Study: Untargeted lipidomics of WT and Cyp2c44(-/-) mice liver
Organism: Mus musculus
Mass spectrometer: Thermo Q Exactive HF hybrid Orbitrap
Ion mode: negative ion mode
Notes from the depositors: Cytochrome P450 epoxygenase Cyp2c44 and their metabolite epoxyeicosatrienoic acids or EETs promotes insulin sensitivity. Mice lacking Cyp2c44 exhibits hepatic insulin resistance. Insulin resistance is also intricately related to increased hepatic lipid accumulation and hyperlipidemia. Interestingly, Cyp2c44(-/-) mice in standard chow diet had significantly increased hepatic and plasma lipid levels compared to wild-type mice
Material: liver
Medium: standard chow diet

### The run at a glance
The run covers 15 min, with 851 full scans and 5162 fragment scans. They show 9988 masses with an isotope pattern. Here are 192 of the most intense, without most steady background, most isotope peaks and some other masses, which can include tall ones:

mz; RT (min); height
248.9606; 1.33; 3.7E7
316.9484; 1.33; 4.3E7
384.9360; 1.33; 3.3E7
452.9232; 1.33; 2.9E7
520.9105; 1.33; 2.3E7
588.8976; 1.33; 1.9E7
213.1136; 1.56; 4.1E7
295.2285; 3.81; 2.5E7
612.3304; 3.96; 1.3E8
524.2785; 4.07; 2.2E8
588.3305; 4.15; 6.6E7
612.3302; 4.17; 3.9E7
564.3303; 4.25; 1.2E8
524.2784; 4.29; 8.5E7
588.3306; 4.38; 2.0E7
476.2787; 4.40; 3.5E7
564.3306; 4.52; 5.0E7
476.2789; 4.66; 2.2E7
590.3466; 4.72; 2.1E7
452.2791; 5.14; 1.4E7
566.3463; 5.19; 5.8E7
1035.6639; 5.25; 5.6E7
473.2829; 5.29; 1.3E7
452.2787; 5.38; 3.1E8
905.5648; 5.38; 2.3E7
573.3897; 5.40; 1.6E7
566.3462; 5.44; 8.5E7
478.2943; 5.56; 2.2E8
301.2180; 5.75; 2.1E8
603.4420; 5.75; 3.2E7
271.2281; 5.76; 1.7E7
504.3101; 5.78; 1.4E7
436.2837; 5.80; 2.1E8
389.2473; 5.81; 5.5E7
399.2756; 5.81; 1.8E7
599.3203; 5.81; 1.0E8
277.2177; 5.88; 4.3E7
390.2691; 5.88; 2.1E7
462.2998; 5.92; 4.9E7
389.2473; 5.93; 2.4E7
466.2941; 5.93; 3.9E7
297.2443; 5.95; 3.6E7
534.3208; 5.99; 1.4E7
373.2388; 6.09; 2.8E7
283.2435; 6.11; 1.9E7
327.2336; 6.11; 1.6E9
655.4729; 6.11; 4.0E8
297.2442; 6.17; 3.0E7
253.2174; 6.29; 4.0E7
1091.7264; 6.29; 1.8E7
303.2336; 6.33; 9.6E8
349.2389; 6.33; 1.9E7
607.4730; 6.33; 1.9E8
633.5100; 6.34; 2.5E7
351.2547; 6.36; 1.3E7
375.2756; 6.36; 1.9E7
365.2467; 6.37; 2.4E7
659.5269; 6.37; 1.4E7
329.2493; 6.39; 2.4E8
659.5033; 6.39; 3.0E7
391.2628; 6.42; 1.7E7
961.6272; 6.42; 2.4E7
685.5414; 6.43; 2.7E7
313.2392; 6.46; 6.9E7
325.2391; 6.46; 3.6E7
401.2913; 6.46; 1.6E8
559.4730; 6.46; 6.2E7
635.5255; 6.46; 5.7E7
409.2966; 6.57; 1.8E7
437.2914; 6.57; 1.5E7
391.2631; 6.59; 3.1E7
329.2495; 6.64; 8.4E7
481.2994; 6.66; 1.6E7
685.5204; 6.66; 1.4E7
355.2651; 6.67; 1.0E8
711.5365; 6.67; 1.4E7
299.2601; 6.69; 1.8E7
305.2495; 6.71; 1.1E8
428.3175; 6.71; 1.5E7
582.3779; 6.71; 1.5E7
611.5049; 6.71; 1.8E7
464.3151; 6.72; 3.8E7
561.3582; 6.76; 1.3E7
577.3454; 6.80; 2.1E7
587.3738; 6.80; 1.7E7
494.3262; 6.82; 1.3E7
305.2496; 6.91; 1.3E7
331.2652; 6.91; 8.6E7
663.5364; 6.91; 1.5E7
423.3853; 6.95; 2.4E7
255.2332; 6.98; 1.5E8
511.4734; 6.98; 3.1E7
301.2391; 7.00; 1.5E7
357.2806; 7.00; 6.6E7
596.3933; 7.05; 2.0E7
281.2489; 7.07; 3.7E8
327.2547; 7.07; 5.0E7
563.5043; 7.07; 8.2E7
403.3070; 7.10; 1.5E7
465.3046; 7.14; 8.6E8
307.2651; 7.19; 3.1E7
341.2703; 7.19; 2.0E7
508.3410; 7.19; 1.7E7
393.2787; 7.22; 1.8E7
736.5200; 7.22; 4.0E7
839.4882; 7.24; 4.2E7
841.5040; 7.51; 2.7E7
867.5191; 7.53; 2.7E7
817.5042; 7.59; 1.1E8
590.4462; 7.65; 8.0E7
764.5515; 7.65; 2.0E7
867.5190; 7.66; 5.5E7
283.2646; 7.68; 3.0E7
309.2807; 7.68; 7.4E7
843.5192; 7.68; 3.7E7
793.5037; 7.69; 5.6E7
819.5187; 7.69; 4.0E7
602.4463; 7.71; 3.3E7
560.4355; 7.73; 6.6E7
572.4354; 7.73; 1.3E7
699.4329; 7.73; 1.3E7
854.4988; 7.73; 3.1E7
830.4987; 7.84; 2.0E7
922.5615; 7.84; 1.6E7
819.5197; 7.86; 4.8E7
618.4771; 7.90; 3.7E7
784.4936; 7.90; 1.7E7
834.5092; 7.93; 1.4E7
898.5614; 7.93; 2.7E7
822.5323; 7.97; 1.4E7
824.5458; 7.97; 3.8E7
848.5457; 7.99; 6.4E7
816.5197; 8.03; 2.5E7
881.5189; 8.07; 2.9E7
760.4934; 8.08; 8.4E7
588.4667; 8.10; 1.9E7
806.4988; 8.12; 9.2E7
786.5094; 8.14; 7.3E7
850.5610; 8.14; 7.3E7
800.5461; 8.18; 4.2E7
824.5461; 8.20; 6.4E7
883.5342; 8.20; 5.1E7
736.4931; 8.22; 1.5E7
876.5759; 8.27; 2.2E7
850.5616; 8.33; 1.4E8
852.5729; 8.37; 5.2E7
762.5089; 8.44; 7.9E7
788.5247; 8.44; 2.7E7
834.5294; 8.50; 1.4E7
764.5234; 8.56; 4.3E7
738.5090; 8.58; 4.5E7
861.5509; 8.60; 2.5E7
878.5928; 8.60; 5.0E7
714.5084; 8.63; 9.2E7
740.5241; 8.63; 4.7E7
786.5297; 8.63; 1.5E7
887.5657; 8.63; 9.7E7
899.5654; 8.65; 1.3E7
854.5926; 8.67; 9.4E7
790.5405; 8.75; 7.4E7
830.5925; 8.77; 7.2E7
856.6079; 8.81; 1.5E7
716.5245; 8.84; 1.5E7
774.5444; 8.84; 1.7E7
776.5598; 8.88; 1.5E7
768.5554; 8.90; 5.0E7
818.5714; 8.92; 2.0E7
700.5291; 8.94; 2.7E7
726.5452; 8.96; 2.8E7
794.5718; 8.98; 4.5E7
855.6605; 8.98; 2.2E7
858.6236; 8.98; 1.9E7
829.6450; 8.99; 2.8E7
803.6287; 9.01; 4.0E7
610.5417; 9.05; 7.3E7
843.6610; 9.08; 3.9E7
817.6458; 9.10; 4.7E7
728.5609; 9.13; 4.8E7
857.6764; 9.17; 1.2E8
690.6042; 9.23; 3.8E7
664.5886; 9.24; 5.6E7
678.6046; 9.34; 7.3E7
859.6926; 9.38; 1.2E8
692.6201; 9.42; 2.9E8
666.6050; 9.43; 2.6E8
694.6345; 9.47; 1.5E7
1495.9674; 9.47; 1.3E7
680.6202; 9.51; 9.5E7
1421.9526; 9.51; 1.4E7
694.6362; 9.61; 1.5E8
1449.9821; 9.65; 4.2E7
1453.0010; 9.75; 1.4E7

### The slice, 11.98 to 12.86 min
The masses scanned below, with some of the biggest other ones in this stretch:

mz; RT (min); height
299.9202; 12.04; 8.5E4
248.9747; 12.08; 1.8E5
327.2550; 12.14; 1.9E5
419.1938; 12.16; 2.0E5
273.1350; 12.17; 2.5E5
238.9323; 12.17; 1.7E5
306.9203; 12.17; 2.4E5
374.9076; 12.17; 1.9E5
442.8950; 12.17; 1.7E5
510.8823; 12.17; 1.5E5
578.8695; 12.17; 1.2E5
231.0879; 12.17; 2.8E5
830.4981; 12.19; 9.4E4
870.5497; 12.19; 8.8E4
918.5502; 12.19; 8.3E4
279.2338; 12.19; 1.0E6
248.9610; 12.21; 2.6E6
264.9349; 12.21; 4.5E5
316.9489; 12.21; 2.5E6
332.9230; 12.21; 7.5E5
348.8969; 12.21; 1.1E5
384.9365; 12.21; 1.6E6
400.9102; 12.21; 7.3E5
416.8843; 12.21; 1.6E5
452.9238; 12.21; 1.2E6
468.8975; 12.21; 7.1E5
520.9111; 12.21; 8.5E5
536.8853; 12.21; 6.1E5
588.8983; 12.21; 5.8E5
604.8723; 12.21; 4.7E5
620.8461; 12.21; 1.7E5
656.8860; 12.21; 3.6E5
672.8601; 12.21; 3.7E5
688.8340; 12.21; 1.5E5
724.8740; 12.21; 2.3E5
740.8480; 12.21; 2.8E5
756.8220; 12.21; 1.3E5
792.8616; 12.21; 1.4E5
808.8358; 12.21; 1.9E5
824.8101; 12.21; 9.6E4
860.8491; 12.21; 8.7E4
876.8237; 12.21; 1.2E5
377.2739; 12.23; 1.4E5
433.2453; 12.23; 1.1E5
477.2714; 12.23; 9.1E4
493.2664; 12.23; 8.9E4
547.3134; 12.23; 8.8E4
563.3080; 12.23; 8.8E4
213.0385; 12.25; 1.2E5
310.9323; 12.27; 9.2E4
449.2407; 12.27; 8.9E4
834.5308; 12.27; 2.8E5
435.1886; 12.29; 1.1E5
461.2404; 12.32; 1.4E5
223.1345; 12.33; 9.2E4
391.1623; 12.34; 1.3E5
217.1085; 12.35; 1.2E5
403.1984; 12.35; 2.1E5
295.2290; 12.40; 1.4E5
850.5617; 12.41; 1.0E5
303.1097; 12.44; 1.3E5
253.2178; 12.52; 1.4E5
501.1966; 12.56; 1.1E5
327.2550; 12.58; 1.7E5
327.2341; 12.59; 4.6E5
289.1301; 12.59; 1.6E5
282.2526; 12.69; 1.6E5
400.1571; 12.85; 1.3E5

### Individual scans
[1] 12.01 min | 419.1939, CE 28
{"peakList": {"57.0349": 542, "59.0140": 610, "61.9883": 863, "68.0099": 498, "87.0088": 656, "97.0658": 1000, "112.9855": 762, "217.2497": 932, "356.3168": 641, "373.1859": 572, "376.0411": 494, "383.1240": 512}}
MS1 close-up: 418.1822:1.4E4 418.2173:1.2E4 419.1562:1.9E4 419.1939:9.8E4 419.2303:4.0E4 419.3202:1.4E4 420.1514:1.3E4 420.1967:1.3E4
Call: Ion formula probably C19H31O10-. This scan alone may not settle the call. Much of the strong signal is not assigned to this ion.

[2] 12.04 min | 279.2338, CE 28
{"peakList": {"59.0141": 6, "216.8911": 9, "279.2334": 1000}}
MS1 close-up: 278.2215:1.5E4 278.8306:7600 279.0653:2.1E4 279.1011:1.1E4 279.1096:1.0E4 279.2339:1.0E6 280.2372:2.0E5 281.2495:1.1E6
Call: Ion formula probably C18H31O2-. Another ion of the same compound would help confirm this.

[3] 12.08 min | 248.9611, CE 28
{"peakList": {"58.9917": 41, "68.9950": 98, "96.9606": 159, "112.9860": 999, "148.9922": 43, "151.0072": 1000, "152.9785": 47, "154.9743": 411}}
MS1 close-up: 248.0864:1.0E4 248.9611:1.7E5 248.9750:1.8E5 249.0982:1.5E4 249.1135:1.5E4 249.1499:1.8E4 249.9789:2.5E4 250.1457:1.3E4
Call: Reads as inorganic or metal-containing ion. Estimated probability 0.80. The spectrum may be mixed.

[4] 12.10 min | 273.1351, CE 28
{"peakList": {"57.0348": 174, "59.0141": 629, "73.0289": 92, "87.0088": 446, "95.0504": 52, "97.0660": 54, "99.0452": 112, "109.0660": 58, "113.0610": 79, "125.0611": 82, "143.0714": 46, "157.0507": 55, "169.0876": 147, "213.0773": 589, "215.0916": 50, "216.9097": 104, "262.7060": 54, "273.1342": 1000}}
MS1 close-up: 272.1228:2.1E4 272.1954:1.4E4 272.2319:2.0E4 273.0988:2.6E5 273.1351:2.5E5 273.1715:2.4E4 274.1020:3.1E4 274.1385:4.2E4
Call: Ion formula C13H21O6-; adduct and structure open. Estimated probability 1.00.
Peak assignments: 57.0348: C3H5O- | 59.0141: C2H3O2- | 73.0289: C3H5O2- | 87.0088: C3H3O3- loss of C10H18O3 | 95.0504: C6H7O- loss of C7H14O5 | 97.0660: C6H9O- loss of C7H12O5 | 99.0452: C5H7O2- loss of C8H14O4 | 109.0660: C7H9O- loss of C6H12O5 | 113.0610: C6H9O2- loss of C7H12O4 | 125.0611: C7H9O2- loss of C6H12O4 | 143.0714: C7H11O3- loss of C6H10O3 | 157.0507: C7H9O4- loss of C6H12O2 | 169.0876: C9H13O3- loss of C4H8O3 | 213.0773: C10H13O5- loss of C3H8O | 273.1342: C13H21O6- (precursor)

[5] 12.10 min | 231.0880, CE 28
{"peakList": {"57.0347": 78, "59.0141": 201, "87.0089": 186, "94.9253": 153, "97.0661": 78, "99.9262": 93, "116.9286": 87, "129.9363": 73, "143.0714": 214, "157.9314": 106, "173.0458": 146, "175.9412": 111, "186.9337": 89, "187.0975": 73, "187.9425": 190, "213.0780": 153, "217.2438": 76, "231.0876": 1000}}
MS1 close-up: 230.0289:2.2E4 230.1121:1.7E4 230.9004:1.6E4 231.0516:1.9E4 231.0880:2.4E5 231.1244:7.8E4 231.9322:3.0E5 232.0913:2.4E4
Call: Ion formula C10H15O6-; adduct and structure open. Estimated probability 0.99.
Peak assignments: 57.0347: C3H5O- loss of C7H10O5 | 59.0141: C2H3O2- loss of C8H12O4 | 87.0089: C3H3O3- loss of C7H12O3 | 97.0661: C6H9O- loss of C4H6O5 | 143.0714: C7H11O3- loss of C3H4O3 | 173.0458: C7H9O5- loss of C3H6O | 187.0975: C9H15O4- loss of CO2 | 213.0780: C10H13O5- loss of H2O | 231.0876: C10H15O6- (precursor)

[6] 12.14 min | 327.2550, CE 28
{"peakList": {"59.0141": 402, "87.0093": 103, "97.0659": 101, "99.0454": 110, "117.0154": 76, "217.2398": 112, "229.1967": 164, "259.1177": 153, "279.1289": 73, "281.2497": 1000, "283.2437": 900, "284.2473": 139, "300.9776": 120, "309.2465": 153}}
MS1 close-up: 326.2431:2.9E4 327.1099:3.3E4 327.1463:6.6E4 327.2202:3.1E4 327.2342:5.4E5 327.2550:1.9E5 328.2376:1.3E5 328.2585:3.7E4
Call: Ion formula C19H35O4-; adduct and structure open. Estimated probability 1.00.
Peak assignments: 59.0141: C2H3O2- | 87.0093: C3H3O3- | 97.0659: C6H9O- | 99.0454: C5H7O2- | 229.1967: C17H25- | 281.2497: C18H33O2- loss of CH2O2

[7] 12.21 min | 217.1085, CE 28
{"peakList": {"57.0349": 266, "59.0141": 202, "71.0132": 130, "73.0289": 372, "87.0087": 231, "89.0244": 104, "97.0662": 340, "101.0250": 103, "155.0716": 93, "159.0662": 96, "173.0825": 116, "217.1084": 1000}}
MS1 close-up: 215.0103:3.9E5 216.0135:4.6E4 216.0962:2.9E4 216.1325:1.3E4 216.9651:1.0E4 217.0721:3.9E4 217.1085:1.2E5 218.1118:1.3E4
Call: Ion formula C10H17O5-; adduct and structure open. Estimated probability 1.00.
Peak assignments: 57.0349: C3H5O- loss of C7H12O4 | 59.0141: C2H3O2- loss of C8H14O3 | 71.0132: C3H3O2- loss of C7H14O3 | 73.0289: C3H5O2- loss of C7H12O3 | 87.0087: C3H3O3- loss of C7H14O2 | 89.0244: C3H5O3- loss of C7H12O2 | 97.0662: C6H9O- loss of C4H8O4 | 101.0250: C4H5O3- loss of C6H12O2 | 155.0716: C8H11O3- loss of C2H6O2 | 159.0662: C7H11O4- loss of C3H6O | 173.0825: C8H13O4- loss of C2H4O | 217.1084: C10H17O5- (precursor)

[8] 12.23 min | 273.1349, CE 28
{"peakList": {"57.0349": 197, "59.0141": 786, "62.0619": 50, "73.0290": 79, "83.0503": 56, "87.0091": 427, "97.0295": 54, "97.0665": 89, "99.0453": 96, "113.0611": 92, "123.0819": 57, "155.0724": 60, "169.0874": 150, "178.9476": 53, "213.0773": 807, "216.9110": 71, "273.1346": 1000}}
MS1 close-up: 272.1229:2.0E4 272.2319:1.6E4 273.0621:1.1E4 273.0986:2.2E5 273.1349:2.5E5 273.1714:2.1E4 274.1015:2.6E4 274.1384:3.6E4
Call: Ion formula C13H21O6-; adduct and structure open. Estimated probability 1.00.
Peak assignments: 57.0349: C3H5O- | 59.0141: C2H3O2- | 73.0290: C3H5O2- | 83.0503: C5H7O- loss of C8H14O5 | 87.0091: C3H3O3- loss of C10H18O3 | 97.0295: C5H5O2- loss of C8H16O4 | 97.0665: C6H9O- loss of C7H12O5 | 99.0453: C5H7O2- loss of C8H14O4 | 113.0611: C6H9O2- loss of C7H12O4 | 123.0819: C8H11O- loss of C5H10O5 | 155.0724: C8H11O3- loss of C5H10O3 | 169.0874: C9H13O3- loss of C4H8O3 | 213.0773: C10H13O5- loss of C3H8O | 273.1346: C13H21O6- (precursor)

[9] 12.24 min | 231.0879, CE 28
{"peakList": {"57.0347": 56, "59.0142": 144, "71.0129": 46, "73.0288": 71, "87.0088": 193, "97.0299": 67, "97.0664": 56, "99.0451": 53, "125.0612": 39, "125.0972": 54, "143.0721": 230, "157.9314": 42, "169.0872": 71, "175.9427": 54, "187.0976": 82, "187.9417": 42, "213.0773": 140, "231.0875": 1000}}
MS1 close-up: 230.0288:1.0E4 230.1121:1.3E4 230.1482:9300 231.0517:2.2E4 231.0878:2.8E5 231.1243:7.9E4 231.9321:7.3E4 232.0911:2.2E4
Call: Ion formula C10H15O6-; adduct and structure open. Estimated probability 1.00.
Peak assignments: 57.0347: C3H5O- loss of C7H10O5 | 59.0142: C2H3O2- loss of C8H12O4 | 73.0288: C3H5O2- loss of C7H10O4 | 87.0088: C3H3O3- loss of C7H12O3 | 97.0299: C5H5O2- loss of C5H10O4 | 97.0664: C6H9O- loss of C4H6O5 | 99.0451: C5H7O2- loss of C5H8O4 | 125.0612: C7H9O2- loss of C3H6O4 | 125.0972: C8H13O- loss of C2H2O5 | 143.0721: C7H11O3- loss of C3H4O3 | 169.0872: C9H13O3- loss of CH2O3 | 187.0976: C9H15O4- loss of CO2 | 213.0773: C10H13O5- loss of H2O | 231.0875: C10H15O6- (precursor)

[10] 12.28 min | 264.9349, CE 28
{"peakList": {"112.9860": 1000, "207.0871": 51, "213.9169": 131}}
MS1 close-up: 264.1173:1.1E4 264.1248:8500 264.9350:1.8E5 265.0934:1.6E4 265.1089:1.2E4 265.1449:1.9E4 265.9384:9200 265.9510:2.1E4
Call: Reads as inorganic or metal-containing ion. Estimated probability 0.65.

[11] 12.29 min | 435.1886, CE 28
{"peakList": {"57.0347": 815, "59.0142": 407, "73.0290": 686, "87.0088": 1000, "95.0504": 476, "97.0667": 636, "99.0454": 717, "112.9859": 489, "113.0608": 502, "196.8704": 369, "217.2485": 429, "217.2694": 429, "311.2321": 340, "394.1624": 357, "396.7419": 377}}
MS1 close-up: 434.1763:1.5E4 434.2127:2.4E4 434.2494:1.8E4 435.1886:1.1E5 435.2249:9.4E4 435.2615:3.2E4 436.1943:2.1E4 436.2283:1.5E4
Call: Ion formula probably C19H31O11-. Another ion of the same compound would help confirm this. Estimated probability 0.84. The spectrum may be mixed.
Peak assignments: 57.0347: C3H5O- | 59.0142: C2H3O2- | 73.0290: C3H5O2- | 87.0088: C3H3O3- | 95.0504: C6H7O- | 97.0667: C6H9O- | 99.0454: C5H7O2- | 113.0608: C6H9O2-

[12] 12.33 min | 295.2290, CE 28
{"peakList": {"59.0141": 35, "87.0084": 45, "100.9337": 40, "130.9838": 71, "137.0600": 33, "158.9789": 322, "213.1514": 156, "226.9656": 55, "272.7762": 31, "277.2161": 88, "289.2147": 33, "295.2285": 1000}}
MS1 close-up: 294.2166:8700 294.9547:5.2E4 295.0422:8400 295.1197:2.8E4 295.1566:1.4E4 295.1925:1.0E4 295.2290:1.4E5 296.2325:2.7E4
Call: Ion formula C18H31O3-; adduct and structure open. This scan alone may not settle the call. The spectrum may be mixed.

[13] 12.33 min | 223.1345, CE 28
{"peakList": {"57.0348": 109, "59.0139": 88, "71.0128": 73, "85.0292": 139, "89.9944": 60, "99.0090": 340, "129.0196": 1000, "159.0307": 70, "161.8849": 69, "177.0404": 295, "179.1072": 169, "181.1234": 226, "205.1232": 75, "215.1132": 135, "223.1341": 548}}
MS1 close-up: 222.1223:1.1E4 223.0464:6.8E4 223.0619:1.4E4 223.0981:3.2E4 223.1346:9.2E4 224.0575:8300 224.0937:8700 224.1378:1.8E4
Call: Ion formula C13H19O3-; adduct and structure open. The spectrum may be mixed.

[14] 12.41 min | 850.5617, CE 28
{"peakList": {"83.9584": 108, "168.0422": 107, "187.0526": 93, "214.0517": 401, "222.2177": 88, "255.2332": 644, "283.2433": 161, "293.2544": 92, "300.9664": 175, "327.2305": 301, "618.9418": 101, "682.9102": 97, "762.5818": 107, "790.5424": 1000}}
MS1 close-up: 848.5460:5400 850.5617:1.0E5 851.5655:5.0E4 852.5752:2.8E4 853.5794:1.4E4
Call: A weak lead: PE 40:6, C45H78NO8P, [M+CH3COO]-. Estimated probability 0.52.
Peak assignments: 168.0422: C8H8O4-• | 187.0526: C8H12O3P- | 214.0517: C12H8NO3- | 255.2332: C16H31O2- | 283.2433: C21H31- | 327.2305: C15H36O5P- | 762.5818: C45H81NO6P- loss of C2O4 | 790.5424: C45H77NO8P- loss of C2H4O2

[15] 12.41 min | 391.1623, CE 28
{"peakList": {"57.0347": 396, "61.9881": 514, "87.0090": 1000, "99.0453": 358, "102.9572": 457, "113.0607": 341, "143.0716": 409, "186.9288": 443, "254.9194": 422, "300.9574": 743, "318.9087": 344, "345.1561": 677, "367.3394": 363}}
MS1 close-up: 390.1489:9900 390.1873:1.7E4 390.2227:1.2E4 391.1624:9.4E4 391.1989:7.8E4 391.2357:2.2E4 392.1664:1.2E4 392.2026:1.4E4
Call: Ion formula probably C17H27O10-. Another ion of the same compound would help confirm this. The spectrum may be mixed.

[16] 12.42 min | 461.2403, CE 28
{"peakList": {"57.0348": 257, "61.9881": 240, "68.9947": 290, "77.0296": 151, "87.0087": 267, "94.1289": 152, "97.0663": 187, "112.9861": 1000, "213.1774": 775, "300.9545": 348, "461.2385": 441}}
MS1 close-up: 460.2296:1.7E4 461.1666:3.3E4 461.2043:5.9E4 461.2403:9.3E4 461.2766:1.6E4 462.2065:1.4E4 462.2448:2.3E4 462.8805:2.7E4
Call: Ion formula probably C22H37O10-. This scan alone may not settle the call. Much of the strong signal is not assigned to this ion. The spectrum may be mixed.

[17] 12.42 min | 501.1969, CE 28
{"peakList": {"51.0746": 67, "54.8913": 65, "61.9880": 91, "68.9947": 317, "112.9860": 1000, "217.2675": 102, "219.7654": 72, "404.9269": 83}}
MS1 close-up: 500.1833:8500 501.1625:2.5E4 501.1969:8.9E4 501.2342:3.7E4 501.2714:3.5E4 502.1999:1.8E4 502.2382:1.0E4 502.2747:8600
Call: Ion formula probably C21H32F3O10-. Another ion of the same compound would help confirm this. Estimated probability 0.72. The spectrum may be mixed.
Peak assignments: 112.9860: C2F3O2-

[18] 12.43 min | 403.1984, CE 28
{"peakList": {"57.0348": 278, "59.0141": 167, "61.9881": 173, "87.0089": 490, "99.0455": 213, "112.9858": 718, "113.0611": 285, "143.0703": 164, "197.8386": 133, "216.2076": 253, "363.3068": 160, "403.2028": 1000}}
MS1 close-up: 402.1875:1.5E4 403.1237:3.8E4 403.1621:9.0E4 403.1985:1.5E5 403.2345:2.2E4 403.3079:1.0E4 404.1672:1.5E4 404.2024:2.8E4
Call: By mass alone: 113.0611 C6H9O2-, 99.0455 C5H7O2-, 87.0089 C3H3O3-, 59.0141 C2H3O2-, 57.0348 C3H5O-. The spectrum may be mixed.

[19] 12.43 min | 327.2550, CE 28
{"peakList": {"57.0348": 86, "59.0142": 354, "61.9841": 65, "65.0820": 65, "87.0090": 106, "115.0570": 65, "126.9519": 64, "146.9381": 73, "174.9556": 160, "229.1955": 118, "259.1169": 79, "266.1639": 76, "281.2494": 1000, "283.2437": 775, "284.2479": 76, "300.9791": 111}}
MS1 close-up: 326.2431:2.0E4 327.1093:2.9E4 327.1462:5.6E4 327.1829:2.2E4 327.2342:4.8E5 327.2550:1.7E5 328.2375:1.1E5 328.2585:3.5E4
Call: Ion formula probably C19H35O4-. Another ion of the same compound would help confirm this. Estimated probability 0.71. The spectrum may be mixed.
Peak assignments: 57.0348: C3H5O- | 59.0142: C2H3O2- | 87.0090: C3H3O3- | 229.1955: C17H25- | 281.2494: C18H33O2- loss of CH2O2

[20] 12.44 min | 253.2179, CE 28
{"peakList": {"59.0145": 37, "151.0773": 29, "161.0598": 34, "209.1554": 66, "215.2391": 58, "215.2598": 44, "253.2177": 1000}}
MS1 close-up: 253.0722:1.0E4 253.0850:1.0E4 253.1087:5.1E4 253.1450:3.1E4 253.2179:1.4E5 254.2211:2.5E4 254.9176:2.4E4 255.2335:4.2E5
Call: Ion C16H29O2-, likely [M-H]- of C16H30O2; structure open.

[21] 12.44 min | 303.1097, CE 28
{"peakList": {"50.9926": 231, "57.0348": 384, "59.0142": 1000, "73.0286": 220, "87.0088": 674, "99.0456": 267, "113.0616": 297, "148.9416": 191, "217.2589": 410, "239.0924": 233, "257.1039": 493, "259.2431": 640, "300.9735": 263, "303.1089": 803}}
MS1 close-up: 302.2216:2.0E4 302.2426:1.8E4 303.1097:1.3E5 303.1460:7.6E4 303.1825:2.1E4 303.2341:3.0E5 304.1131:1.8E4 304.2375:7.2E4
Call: Ion formula C13H19O8-; adduct and structure open. Another ion of the same compound would help confirm this. Estimated probability 0.92.
Peak assignments: 57.0348: C3H5O- | 59.0142: C2H3O2- | 87.0088: C3H3O3- | 99.0456: C5H7O2- | 113.0616: C6H9O2- loss of C7H10O6 | 239.0924: C12H15O5- loss of CH2O2 + H2O | 257.1039: C12H17O6- loss of CH2O2 | 303.1089: C13H19O8- (precursor)

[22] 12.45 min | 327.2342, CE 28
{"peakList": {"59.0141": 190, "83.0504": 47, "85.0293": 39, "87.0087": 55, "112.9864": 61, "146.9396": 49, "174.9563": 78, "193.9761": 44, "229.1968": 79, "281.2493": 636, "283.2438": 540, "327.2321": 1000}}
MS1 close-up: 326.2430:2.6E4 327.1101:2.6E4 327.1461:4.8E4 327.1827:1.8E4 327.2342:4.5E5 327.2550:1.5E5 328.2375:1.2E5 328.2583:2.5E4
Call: Ion formula C22H31O2-; adduct and structure open. Estimated probability 0.99. Class: Fatty Acyls. Possibly formed in the source.
Peak assignments: 59.0141: C2H3O2- | 83.0504: C5H7O- | 85.0293: C4H5O2- | 229.1968: C17H25- loss of C5H6O2 | 283.2438: C21H31- loss of CO2 | 327.2321: C22H31O2- (precursor)

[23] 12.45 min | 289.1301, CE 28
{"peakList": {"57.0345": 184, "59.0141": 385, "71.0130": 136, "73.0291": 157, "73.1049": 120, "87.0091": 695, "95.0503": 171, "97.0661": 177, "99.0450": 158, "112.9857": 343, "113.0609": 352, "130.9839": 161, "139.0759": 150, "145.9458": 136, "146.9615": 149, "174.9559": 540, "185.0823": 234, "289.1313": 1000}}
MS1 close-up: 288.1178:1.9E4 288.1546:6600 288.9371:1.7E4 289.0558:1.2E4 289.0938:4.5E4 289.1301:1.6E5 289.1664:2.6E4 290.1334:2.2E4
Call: Reads as magnesium adduct ion (MgC12H24NO3Cl-). Estimated probability 0.54.

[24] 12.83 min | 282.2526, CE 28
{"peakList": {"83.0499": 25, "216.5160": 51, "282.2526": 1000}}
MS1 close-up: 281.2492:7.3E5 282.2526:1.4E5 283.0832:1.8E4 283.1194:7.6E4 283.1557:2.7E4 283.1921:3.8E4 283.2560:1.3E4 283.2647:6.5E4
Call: Ion formula probably C18H33O2-. The selected precursor is its M+1 isotope peak.

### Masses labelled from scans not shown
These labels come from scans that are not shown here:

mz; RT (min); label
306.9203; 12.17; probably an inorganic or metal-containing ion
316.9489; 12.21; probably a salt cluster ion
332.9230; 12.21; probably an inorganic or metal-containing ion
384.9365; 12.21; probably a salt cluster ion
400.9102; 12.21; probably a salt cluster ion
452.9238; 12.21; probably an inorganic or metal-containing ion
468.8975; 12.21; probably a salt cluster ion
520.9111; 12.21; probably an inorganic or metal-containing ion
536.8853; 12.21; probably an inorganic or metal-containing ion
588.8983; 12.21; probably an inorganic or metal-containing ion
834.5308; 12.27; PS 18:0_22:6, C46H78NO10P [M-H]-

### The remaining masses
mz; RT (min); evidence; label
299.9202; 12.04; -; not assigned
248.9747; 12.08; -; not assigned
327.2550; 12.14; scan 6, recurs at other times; C19H35O4- (perhaps background, or a peak's tail)
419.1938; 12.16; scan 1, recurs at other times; tentatively C19H31O10- (the spectrum may be mixed) (perhaps background, or a peak's tail)
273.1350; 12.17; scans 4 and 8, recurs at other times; C13H21O6- (perhaps background, or a peak's tail)
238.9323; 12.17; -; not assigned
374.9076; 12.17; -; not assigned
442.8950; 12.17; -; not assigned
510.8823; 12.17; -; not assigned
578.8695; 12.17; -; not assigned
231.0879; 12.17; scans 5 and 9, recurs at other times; C10H15O6- (perhaps background, or a peak's tail)
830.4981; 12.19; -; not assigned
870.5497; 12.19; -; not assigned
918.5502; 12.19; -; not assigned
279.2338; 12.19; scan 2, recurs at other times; tentatively C18H31O2- (perhaps background, or a peak's tail)
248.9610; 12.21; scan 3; probably an inorganic or metal-containing ion
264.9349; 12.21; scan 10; probably an inorganic or metal-containing ion
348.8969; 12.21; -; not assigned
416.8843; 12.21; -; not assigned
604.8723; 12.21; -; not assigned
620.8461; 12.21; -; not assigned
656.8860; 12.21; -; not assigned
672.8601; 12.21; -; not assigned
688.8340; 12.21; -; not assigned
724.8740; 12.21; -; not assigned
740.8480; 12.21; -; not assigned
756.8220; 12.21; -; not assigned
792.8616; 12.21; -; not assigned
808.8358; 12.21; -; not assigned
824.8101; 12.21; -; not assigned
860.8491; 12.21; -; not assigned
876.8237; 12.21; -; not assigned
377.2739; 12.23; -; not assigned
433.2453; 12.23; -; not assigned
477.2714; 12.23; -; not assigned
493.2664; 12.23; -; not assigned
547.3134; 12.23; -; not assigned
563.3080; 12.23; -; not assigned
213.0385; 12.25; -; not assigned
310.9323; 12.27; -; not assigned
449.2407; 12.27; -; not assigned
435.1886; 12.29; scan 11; tentatively C19H31O11- (the spectrum may be mixed)
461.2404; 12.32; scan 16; tentatively C22H37O10- (the spectrum may be mixed)
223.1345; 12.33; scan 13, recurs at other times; probably C13H19O3- (the spectrum may be mixed) (perhaps background, or a peak's tail)
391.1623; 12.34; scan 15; tentatively C17H27O10- (the spectrum may be mixed)
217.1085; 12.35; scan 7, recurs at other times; C10H17O5- (perhaps background, or a peak's tail)
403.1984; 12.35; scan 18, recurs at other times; not assigned (perhaps background, or a peak's tail)
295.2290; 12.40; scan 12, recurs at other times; probably C18H31O3- (the spectrum may be mixed) (perhaps background, or a peak's tail)
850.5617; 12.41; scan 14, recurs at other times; tentatively PE 40:6, C45H78NO8P [M+CH3COO]- (perhaps background, or a peak's tail)
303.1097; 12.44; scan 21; probably C13H19O8-
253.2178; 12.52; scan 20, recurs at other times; probably C16H30O2 [M-H]- (perhaps background, or a peak's tail)
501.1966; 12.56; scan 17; tentatively C21H32F3O10- (the spectrum may be mixed)
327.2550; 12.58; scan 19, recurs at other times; tentatively C19H35O4- (the spectrum may be mixed) (perhaps background, or a peak's tail)
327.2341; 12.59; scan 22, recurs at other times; C22H31O2- (perhaps background, or a peak's tail)
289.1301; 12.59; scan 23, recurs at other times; probably a magnesium adduct ion (perhaps background, or a peak's tail)
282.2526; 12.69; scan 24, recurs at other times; perhaps an isotope peak of C18H33O2- (perhaps background, or a peak's tail)
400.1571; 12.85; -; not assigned